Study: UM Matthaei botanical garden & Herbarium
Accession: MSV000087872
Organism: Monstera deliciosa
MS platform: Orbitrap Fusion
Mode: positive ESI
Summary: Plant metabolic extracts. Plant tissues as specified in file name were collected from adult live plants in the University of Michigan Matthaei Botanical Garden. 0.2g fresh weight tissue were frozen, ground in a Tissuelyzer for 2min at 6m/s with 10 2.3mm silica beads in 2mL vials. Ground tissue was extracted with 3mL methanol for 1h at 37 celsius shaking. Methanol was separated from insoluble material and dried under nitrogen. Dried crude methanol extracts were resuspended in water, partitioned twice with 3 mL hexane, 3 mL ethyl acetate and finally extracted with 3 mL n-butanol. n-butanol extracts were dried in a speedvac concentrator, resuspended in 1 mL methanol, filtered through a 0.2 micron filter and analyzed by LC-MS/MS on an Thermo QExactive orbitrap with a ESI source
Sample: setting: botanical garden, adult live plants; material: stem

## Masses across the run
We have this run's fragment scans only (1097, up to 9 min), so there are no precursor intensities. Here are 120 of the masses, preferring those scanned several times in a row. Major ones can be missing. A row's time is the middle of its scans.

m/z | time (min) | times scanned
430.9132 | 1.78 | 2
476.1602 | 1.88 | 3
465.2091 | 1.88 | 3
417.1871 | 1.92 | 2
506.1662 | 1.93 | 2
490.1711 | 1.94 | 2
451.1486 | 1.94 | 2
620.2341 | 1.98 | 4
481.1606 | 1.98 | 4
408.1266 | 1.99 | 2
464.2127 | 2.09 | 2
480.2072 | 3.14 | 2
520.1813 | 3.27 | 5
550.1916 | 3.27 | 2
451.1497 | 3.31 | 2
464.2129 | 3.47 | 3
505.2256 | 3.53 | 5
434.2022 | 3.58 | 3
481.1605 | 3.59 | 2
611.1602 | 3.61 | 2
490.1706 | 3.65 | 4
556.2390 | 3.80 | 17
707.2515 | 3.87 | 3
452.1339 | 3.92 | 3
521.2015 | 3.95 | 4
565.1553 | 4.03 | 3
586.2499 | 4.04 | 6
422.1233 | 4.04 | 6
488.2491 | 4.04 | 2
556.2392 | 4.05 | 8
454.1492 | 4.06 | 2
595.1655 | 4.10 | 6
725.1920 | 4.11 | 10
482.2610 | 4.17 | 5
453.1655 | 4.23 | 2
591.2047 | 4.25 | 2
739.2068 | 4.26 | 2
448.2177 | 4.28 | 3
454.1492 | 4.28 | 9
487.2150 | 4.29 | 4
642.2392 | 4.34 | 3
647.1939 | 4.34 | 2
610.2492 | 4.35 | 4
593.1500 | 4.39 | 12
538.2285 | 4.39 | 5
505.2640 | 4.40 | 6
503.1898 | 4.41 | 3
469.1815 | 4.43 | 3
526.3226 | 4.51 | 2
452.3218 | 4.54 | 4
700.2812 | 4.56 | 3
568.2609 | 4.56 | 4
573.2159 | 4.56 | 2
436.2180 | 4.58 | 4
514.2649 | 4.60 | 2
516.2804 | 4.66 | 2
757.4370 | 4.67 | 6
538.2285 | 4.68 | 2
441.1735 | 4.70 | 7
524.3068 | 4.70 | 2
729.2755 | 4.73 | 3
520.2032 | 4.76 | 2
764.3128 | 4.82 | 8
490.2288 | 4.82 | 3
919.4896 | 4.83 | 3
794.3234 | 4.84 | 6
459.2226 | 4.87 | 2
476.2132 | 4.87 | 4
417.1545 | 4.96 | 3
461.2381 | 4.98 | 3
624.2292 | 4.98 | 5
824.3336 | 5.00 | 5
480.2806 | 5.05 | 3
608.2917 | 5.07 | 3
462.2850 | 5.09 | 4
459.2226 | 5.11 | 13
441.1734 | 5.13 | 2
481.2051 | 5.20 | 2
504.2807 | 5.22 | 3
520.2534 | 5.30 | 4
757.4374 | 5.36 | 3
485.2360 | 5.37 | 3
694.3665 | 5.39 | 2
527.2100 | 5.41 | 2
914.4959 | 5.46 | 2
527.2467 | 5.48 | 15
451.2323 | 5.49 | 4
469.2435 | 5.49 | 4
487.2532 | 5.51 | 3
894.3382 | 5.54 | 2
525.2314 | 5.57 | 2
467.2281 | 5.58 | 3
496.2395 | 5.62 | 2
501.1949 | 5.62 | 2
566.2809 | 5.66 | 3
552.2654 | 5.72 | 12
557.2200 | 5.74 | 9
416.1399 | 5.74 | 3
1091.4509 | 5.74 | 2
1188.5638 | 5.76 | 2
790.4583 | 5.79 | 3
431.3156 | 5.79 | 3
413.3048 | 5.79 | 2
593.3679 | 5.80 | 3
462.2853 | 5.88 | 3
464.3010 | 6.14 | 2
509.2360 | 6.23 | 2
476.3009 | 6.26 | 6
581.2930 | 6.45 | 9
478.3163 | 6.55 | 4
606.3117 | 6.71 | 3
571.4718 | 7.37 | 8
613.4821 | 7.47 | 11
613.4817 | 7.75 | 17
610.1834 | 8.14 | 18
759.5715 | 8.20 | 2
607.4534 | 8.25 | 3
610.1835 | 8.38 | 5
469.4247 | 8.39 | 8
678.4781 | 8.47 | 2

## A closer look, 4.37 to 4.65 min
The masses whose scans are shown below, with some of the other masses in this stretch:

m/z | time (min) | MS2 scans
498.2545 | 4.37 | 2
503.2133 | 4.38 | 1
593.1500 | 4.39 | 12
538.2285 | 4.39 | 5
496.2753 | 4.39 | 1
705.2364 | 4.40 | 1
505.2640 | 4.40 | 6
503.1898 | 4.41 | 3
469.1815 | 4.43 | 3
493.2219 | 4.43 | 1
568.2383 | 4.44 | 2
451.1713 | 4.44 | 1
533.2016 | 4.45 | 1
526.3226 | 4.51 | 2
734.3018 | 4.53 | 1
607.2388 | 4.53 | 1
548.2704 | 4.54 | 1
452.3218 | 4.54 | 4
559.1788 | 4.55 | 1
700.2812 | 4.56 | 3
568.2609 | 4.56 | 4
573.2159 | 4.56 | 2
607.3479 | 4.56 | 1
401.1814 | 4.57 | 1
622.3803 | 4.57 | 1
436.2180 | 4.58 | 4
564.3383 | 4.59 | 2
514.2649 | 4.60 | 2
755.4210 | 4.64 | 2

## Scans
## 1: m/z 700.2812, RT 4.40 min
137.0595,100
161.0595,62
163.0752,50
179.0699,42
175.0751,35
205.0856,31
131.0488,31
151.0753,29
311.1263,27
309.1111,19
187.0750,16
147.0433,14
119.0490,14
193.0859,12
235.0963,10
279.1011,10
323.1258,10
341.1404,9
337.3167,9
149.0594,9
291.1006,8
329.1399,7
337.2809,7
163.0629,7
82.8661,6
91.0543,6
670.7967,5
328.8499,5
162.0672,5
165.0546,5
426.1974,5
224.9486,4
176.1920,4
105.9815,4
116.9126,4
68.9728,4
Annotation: Ion C32H46NO16+, likely [M+NH4]+ of C32H42O16; structure open. Confidence 0.96.
Fragment ions:
- 91.0543 = C7H7+
- 119.0490 = C8H7O+
- 131.0488 = C9H7O+
- 137.0595 = C8H9O2+
- 147.0433 = C9H7O2+
- 149.0594 = C9H9O2+
- 151.0753 = C9H11O2+
- 161.0595 = C10H9O2+
- 163.0752 = C10H11O2+
- 165.0546 = C9H9O3+
- 175.0751 = C11H11O2+
- 179.0699 = C10H11O3+
- 187.0750 = C12H11O2+
- 193.0859 = C11H13O3+
- 205.0856 = C12H13O3+
- 235.0963 = C13H15O4+
- 279.1011 = C18H15O3+
- 291.1006 = C19H15O3+
- 309.1111 = C19H17O4+
- 311.1263 = C19H19O4+
- 426.1974 = C17H32NO11+

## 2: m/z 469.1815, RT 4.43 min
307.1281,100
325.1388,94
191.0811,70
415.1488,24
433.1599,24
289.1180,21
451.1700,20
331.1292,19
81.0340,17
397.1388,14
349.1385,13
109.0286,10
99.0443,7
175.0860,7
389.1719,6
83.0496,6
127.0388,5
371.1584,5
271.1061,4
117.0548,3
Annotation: Ion formula probably C21H29N2O10+. Confidence 0.85.
Fragment ions:
- 81.0340 = C5H5O+
- 83.0496 = C5H7O+
- 99.0443 = C5H7O2+
- 109.0286 = C6H5O2+
- 127.0388 = C6H7O3+
- 175.0860 = C10H11N2O+
- 191.0811 = C10H11N2O2+
- 289.1180 = C15H17N2O4+
- 307.1281 = C15H19N2O5+
- 325.1388 = C15H21N2O6+
- 331.1292 = C17H19N2O5+
- 349.1385 = C17H21N2O6+
- 371.1584 = C20H23N2O5+
- 389.1719 = C20H25N2O6+ loss of CH4O4
- 397.1388 = C21H21N2O6+
- 415.1488 = C21H23N2O7+ loss of 3 H2O
- 433.1599 = C21H25N2O8+ loss of 2 H2O
- 451.1700 = C21H27N2O9+ loss of H2O

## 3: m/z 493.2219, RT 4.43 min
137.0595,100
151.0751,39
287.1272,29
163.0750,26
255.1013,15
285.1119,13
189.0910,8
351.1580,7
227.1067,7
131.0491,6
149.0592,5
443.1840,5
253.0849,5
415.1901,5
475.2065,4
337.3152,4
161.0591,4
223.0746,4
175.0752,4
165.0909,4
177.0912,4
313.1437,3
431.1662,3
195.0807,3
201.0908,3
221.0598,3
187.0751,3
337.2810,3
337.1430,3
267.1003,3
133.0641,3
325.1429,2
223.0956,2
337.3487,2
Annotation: Ion formula probably C29H33O7+. Confidence 0.81.
Fragment ions:
- 131.0491 = C9H7O+
- 137.0595 = C8H9O2+
- 149.0592 = C9H9O2+
- 151.0751 = C9H11O2+
- 161.0591 = C10H9O2+
- 163.0750 = C10H11O2+
- 189.0910 = C12H13O2+
- 227.1067 = C15H15O2+
- 253.0849 = C16H13O3+
- 255.1013 = C16H15O3+
- 285.1119 = C17H17O4+
- 287.1272 = C17H19O4+
- 351.1580 = C22H23O4+
- 415.1901 = C27H27O4+ loss of C2H6O3
- 443.1840 = C28H27O5+

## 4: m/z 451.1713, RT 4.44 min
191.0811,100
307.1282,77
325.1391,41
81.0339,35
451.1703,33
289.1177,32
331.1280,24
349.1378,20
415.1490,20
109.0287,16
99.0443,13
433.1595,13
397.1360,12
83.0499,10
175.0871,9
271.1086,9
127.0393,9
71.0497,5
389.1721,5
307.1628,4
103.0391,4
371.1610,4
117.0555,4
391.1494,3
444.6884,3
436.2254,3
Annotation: Losses from the precursor: H2O to 433.1595, 2 H2O to 415.1490, C6H10O5 to 289.1177. Ranked ion formulas (unconfirmed): C21H27N2O9+, score 0.83. Top candidate: [M+H]+ of C21H26N2O9. Assuming C21H27N2O9+: fragment formulas: 433.1595 C21H25N2O8+, 415.1490 C21H23N2O7+, 389.1721 C20H25N2O6+, 349.1378 C17H21N2O6+, 331.1280 C17H19N2O5+, 325.1391 C15H21N2O6+, 307.1282 C15H19N2O5+, 289.1177 C15H17N2O4+, 271.1086 C15H15N2O3+, 191.0811 C10H11N2O2+, 175.0871 C10H11N2O+, 127.0393 C6H7O3+, 109.0287 C6H5O2+, 103.0391 C4H7O3+, 99.0443 C5H7O2+, 83.0499 C5H7O+, 81.0339 C5H5O+, 71.0497 C4H7O+.

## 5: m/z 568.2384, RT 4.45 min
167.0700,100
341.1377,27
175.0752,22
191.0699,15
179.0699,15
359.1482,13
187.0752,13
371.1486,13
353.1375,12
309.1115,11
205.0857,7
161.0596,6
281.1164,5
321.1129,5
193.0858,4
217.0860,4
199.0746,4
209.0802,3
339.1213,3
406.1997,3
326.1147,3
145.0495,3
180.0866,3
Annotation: [M+NH4]+ of C27H34O12; a weak lead is Scorzonoside, COc1cc(C2Oc3c(OC)cc(C=CCO)cc3C2CO)cc(OC)c1OC1OC(CO)C(O)C(O)C1O or something close to it. Confidence 0.52.
Fragment ions:
- 161.0596 = C10H9O2+
- 167.0700 = C9H11O3+
- 175.0752 = C11H11O2+
- 179.0699 = C10H11O3+
- 187.0752 = C12H11O2+
- 191.0699 = C11H11O3+
- 205.0857 = C12H13O3+
- 281.1164 = C18H17O3+
- 309.1115 = C19H17O4+
- 341.1377 = C20H21O5+
- 359.1482 = C20H23O6+
- 371.1486 = C21H23O6+
Candidates for C27H34O12 [M+NH4]+, with the chance of each:
- Scorzonoside, COc1cc(C2Oc3c(OC)cc(C=CCO)cc3C2CO)cc(OC)c1OC1OC(CO)C(O)C(O)C1O 13%
- COc1cc(C2Oc3c(OC)cc(C=CCO)cc3C2COC2OC(CO)C(O)C(O)C2O)cc(OC)c1O 4%
- none of these 83%

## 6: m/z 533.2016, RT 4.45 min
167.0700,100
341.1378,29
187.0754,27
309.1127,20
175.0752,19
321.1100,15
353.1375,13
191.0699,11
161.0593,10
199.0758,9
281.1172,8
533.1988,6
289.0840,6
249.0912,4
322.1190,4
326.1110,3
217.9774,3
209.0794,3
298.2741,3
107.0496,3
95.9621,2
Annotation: Elutes with scan 5, and together they fit one molecule, C27H34O12, as [M+NH4]+ there and [M+H-H2O]+ here. From this scan alone: [M+H-H2O]+ of C27H34O12; a weak lead is COc1cc(C2Oc3c(OC)cc(C=CCO)cc3C2COC2OC(CO)C(O)C(O)C2O)cc(OC)c1O or something close to it. Confidence 0.51. Class: 2-arylbenzofuran flavonoids.
Fragment ions:
- 161.0593 = C10H9O2+
- 167.0700 = C9H11O3+
- 175.0752 = C11H11O2+
- 187.0754 = C12H11O2+
- 191.0699 = C11H11O3+
- 199.0758 = C13H11O2+
- 281.1172 = C18H17O3+
- 309.1127 = C19H17O4+
- 341.1378 = C20H21O5+
- 353.1375 = C21H21O5+
- 533.1988 = C27H33O11+ (precursor)

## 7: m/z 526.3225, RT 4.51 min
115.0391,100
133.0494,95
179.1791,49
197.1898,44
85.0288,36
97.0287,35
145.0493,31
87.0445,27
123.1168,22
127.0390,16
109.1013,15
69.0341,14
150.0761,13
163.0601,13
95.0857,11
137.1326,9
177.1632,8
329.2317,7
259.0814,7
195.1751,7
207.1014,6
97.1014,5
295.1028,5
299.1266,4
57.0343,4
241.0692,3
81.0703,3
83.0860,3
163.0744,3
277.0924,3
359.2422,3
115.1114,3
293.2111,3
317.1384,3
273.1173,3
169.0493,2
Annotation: [M+NH4]+ of C24H44O11; a weak lead is CC(O)CCC1C(C)CC(OC2OC(COC3OCC(O)(CO)C3O)C(O)C(O)C2O)CC1(C)C or something close to it. Confidence 0.51.
Fragment ions:
- 57.0343 = C3H5O+
- 69.0341 = C4H5O+
- 85.0288 = C4H5O2+
- 87.0445 = C4H7O2+
- 95.0857 = C7H11+
- 97.0287 = C5H5O2+
- 97.1014 = C7H13+
- 109.1013 = C8H13+
- 115.0391 = C5H7O3+
- 123.1168 = C9H15+
- 127.0390 = C6H7O3+
- 133.0494 = C5H9O4+
- 137.1326 = C10H17+
- 145.0493 = C6H9O4+
- 150.0761 = C5H12NO4+
- 163.0601 = C6H11O5+
- 177.1632 = C13H21+
- 179.1791 = C13H23+
- 195.1751 = C13H23O+
- 197.1898 = C13H25O+
- 207.1014 = C12H15O3+
- 259.0814 = C11H15O7+
- 295.1028 = C11H19O9+
- 329.2317 = C18H33O5+

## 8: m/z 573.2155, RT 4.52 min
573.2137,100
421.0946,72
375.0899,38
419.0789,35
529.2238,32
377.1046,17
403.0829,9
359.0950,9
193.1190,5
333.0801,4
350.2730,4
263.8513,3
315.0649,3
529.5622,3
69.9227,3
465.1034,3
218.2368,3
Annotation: Ion C24H38NaO14+, likely [M+Na]+ of C24H38O14; structure open. A better scan would help confirm this. Confidence 0.77.
Fragment ions:
- 193.1190 = C10H18NaO2+
- 315.0649 = C20H11O4+
- 359.0950 = C13H20NaO10+
- 375.0899 = C13H20NaO11+
- 377.1046 = C13H22NaO11+
- 403.0829 = C14H20NaO12+
- 419.0789 = C14H20NaO13+
- 421.0946 = C14H22NaO13+
- 529.2238 = C23H38NaO12+ loss of CO2
- 573.2137 = C24H38NaO14+ (precursor)

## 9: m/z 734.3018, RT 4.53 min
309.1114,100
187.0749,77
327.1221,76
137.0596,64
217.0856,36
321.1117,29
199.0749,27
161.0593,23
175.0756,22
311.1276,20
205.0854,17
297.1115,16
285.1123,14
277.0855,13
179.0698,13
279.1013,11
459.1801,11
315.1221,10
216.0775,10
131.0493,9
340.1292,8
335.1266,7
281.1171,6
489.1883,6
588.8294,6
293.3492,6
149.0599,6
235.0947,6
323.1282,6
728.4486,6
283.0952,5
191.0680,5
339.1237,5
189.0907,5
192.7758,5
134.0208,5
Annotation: Ion C36H48NO15+, likely [M+NH4]+ of C36H44O15; structure open. Confidence 0.99.
Fragment ions:
- 131.0493 = C9H7O+
- 137.0596 = C8H9O2+
- 149.0599 = C9H9O2+
- 161.0593 = C10H9O2+
- 175.0756 = C11H11O2+
- 179.0698 = C10H11O3+
- 187.0749 = C12H11O2+
- 189.0907 = C12H13O2+
- 199.0749 = C13H11O2+
- 205.0854 = C12H13O3+
- 216.0775 = C13H12O3+•
- 217.0856 = C13H13O3+
- 277.0855 = C18H13O3+
- 279.1013 = C18H15O3+
- 281.1171 = C18H17O3+
- 283.0952 = C17H15O4+
- 285.1123 = C17H17O4+
- 297.1115 = C18H17O4+
- 309.1114 = C19H17O4+
- 311.1276 = C19H19O4+
- 315.1221 = C18H19O5+
- 321.1117 = C20H17O4+
- 323.1282 = C20H19O4+
- 327.1221 = C19H19O5+
- 335.1266 = C21H19O4+
- 339.1237 = C20H19O5+

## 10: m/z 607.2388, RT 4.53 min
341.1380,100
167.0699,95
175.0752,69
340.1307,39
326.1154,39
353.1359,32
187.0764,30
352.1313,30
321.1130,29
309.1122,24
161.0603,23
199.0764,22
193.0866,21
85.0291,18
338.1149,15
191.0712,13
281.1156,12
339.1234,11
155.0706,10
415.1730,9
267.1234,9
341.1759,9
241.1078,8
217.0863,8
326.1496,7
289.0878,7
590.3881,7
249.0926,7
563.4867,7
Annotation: [M+H]+ of C30H38O13; a weak lead is Woorenoside II, COc1cc(C2Oc3c(OC)cc(C=CCOC4OC(CO)C(O)C(O)C4O)cc3C2COC(C)=O)cc(OC)c1OC or something close to it. Confidence 0.51. Class: 2-arylbenzofuran flavonoids.
Fragment ions:
- 85.0291 = C4H5O2+
- 155.0706 = C8H11O3+
- 161.0603 = C10H9O2+
- 167.0699 = C9H11O3+
- 175.0752 = C11H11O2+
- 193.0866 = C11H13O3+
- 217.0863 = C13H13O3+
- 241.1078 = C12H17O5+
- 267.1234 = C14H19O5+
- 309.1122 = C19H17O4+
- 321.1130 = C20H17O4+
- 326.1154 = C19H18O5+•
- 338.1149 = C20H18O5+•
- 339.1234 = C20H19O5+
- 340.1307 = C20H20O5+•
- 341.1380 = C20H21O5+
- 341.1759 = C21H25O4+
- 352.1313 = C21H20O5+•

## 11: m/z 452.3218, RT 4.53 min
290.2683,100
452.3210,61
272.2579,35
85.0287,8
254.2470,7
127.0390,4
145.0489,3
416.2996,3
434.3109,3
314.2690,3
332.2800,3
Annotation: Ion formula probably C22H46NO8+. Confidence 0.83.
Fragment ions:
- 85.0287 = C4H5O2+
- 254.2470 = C16H32NO+
- 272.2579 = C16H34NO2+
- 290.2683 = C16H36NO3+
- 452.3210 = C22H46NO8+ (precursor)

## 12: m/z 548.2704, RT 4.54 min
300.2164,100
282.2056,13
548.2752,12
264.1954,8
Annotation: Ion formula probably C25H42NO12+. A better scan would help confirm this. Confidence 0.69.
Fragment ions:
- 264.1954 = C16H26NO2+
- 282.2056 = C16H28NO3+
- 300.2164 = C16H30NO4+
- 548.2752 = C25H42NO12+ (precursor)

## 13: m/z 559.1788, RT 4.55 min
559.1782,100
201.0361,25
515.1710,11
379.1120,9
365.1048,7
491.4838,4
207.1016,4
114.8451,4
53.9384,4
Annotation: Ion formula probably C26H32NaO12+. Confidence 0.76.
Fragment ions:
- 201.0361 = C6H10NaO6+
- 207.1016 = C12H15O3+
- 365.1048 = C12H22NaO11+
- 559.1782 = C26H32NaO12+ (precursor)

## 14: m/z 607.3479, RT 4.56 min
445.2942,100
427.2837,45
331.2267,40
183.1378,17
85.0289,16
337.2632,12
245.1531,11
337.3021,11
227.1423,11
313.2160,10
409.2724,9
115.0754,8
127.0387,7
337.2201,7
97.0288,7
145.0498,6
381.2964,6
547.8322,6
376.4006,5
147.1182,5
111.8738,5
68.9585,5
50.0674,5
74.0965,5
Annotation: Ion C33H51O10+, likely [M+H]+ of C33H50O10; structure open. Confidence 0.85.
Fragment ions:
- 85.0289 = C4H5O2+
- 97.0288 = C5H5O2+
- 115.0754 = C6H11O2+
- 127.0387 = C6H7O3+
- 145.0498 = C6H9O4+
- 183.1378 = C11H19O2+
- 227.1423 = C16H19O+
- 245.1531 = C16H21O2+
- 313.2160 = C21H29O2+
- 331.2267 = C21H31O3+
- 409.2724 = C27H37O3+
- 427.2837 = C27H39O4+
- 445.2942 = C27H41O5+

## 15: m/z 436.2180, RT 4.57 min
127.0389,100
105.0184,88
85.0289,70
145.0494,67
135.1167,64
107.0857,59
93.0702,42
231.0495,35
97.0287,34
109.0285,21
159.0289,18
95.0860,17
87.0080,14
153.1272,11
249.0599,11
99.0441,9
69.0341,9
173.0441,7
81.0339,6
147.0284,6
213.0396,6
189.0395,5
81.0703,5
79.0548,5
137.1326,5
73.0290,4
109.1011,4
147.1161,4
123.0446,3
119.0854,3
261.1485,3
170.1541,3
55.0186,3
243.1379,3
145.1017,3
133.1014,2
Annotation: Ion C19H34NO10+, likely [M+NH4]+ of C19H30O10; structure open. Confidence 0.98.
Fragment ions:
- 69.0341 = C4H5O+
- 73.0290 = C3H5O2+
- 79.0548 = C6H7+
- 81.0339 = C5H5O+
- 81.0703 = C6H9+
- 85.0289 = C4H5O2+
- 87.0080 = C3H3O3+
- 93.0702 = C7H9+
- 95.0860 = C7H11+
- 97.0287 = C5H5O2+
- 99.0441 = C5H7O2+
- 105.0184 = C3H5O4+
- 107.0857 = C8H11+
- 109.0285 = C6H5O2+
- 127.0389 = C6H7O3+
- 135.1167 = C10H15+
- 137.1326 = C10H17+
- 145.0494 = C6H9O4+
- 147.0284 = C5H7O5+
- 153.1272 = C10H17O+
- 159.0289 = C6H7O5+
- 173.0441 = C7H9O5+
- 189.0395 = C7H9O6+
- 213.0396 = C9H9O6+
- 231.0495 = C9H11O7+
- 249.0599 = C9H13O8+
Candidates for C19H30O10 [M+NH4]+, with the chance of each:
- CC(C)C1=CC(OC2OC(COC(=O)CC(=O)O)C(O)C(O)C2O)C(C)(O)CC1 11%
- CC(C)C1=C(OC2OC(COC(=O)CC(=O)O)C(O)C(O)C2O)CC(C)(O)CC1 4%
- none of these 85%

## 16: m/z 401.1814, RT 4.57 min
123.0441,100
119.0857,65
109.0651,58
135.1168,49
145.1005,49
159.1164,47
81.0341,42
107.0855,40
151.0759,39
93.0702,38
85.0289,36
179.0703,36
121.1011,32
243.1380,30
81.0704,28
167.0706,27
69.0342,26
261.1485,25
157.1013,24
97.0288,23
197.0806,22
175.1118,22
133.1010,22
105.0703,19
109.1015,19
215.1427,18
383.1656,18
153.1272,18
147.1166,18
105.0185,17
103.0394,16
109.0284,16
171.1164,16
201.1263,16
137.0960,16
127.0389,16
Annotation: Ion C19H29O9+, likely [M+H]+ of C19H28O9; structure open. Confidence 0.83.
Fragment ions:
- 69.0342 = C4H5O+
- 81.0341 = C5H5O+
- 81.0704 = C6H9+
- 85.0289 = C4H5O2+
- 93.0702 = C7H9+
- 97.0288 = C5H5O2+
- 103.0394 = C4H7O3+
- 105.0185 = C3H5O4+
- 105.0703 = C8H9+
- 107.0855 = C8H11+
- 109.0284 = C6H5O2+
- 109.0651 = C7H9O+
- 109.1015 = C8H13+
- 119.0857 = C9H11+
- 121.1011 = C9H13+
- 123.0441 = C7H7O2+
- 127.0389 = C6H7O3+
- 133.1010 = C10H13+
- 135.1168 = C10H15+
- 137.0960 = C9H13O+
- 145.1005 = C11H13+
- 147.1166 = C11H15+
- 151.0759 = C9H11O2+
- 153.1272 = C10H17O+
- 157.1013 = C12H13+
- 159.1164 = C12H15+
- 167.0706 = C9H11O3+
- 171.1164 = C13H15+
- 175.1118 = C12H15O+
- 179.0703 = C10H11O3+
- 197.0806 = C10H13O4+
- 215.1427 = C15H19O+
- 243.1380 = C16H19O2+
- 261.1485 = C16H21O3+

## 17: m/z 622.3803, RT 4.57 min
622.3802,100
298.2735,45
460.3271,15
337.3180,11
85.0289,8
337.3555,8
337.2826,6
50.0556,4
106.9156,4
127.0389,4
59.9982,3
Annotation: Losses from the precursor: C6H10O5 to 460.3271, C12H20O10 to 298.2735. Low-mass fragments fit 127.0389 C6H7O3+, 85.0289 C4H5O2+.

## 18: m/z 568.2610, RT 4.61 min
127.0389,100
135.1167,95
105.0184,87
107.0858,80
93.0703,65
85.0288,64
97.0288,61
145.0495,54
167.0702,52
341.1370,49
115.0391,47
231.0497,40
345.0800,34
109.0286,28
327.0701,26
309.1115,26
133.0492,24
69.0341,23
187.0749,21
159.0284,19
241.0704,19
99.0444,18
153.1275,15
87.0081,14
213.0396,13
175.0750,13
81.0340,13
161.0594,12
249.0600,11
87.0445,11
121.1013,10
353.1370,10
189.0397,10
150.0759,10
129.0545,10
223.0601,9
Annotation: Elutes with scan 8, and the two masses fit one molecule, C24H38O14, as [M+Na]+ there and [M+NH4]+ here. The ion is then C24H42NO14+.
Fragment ions:
- 69.0341 = C4H5O+
- 81.0340 = C5H5O+
- 85.0288 = C4H5O2+
- 87.0081 = C3H3O3+
- 87.0445 = C4H7O2+
- 93.0703 = C7H9+
- 97.0288 = C5H5O2+
- 99.0444 = C5H7O2+
- 105.0184 = C3H5O4+
- 107.0858 = C8H11+
- 109.0286 = C6H5O2+
- 115.0391 = C5H7O3+
- 121.1013 = C9H13+
- 127.0389 = C6H7O3+
- 129.0545 = C6H9O3+
- 133.0492 = C5H9O4+
- 135.1167 = C10H15+
- 145.0495 = C6H9O4+
- 150.0759 = C5H12NO4+
- 153.1275 = C10H17O+
- 159.0284 = C6H7O5+
- 161.0594 = C10H9O2+
- 167.0702 = C9H11O3+
- 175.0750 = C11H11O2+
- 187.0749 = C12H11O2+
- 189.0397 = C7H9O6+
- 213.0396 = C9H9O6+
- 223.0601 = C11H11O5+
- 231.0497 = C9H11O7+
- 241.0704 = C11H13O6+
- 249.0600 = C9H13O8+
- 309.1115 = C19H17O4+

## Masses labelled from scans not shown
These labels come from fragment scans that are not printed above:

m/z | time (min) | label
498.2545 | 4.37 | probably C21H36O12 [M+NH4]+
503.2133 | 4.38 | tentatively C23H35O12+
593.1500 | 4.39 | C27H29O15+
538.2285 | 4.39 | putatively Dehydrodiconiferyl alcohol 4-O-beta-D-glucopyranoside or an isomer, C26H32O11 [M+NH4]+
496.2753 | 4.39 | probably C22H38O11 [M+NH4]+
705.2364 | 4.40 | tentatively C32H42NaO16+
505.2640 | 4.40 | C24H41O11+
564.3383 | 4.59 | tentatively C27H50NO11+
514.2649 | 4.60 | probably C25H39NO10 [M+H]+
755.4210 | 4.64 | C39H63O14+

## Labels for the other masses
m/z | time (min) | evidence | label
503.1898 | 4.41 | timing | probably [M+H-H2O]+ of the molecule that gives 538.2285 (C26H32O11)
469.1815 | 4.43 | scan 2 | tentatively C21H29N2O10+
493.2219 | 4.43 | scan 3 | tentatively C29H33O7+
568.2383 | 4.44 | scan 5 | tentatively Scorzonoside or an isomer, C27H34O12 [M+NH4]+
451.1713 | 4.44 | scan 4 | no label
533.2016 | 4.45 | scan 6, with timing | tentatively COc1cc(C2Oc3c(OC)cc(C=CCO)cc3C2COC2OC(CO)C(O)C(O)C2O)cc(OC)c1O or an isomer, C27H34O12 [M+H-H2O]+, though it may just be [M+H-H2O]+ of the molecule that gives 568.2383 (tentatively Scorzonoside or an isomer)
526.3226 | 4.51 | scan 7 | tentatively CC(O)CCC1C(C)CC(OC2OC(COC3OCC(O)(CO)C3O)C(O)C(O)C2O)CC1(C)C or an isomer, C24H44O11 [M+NH4]+
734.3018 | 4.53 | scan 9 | probably C36H44O15 [M+NH4]+
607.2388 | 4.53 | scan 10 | tentatively Woorenoside II or an isomer, C30H38O13 [M+H]+
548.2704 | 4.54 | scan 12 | tentatively C25H42NO12+
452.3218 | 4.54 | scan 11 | tentatively C22H46NO8+
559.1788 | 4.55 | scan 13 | tentatively C26H32NaO12+
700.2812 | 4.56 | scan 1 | probably C32H42O16 [M+NH4]+
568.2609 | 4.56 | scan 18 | probably C24H38O14 [M+NH4]+
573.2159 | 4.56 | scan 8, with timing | probably [M+Na]+ of the molecule that gives 568.2609 (C24H38O14)
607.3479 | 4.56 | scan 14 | probably C33H50O10 [M+H]+
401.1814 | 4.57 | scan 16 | probably C19H28O9 [M+H]+
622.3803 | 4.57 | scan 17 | no label
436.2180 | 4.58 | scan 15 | probably C19H30O10 [M+NH4]+

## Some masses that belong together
- At 4.39 min, 2 masses probably come from one molecule, putatively Dehydrodiconiferyl alcohol 4-O-beta-D-glucopyranoside or an isomer (C26H32O11): 538.2285 [M+NH4]+ and 503.1898 [M+H-H2O]+.
- At 4.56 min, 2 masses probably come from one molecule, C24H38O14: 568.2609 [M+NH4]+ and 573.2159 [M+Na]+.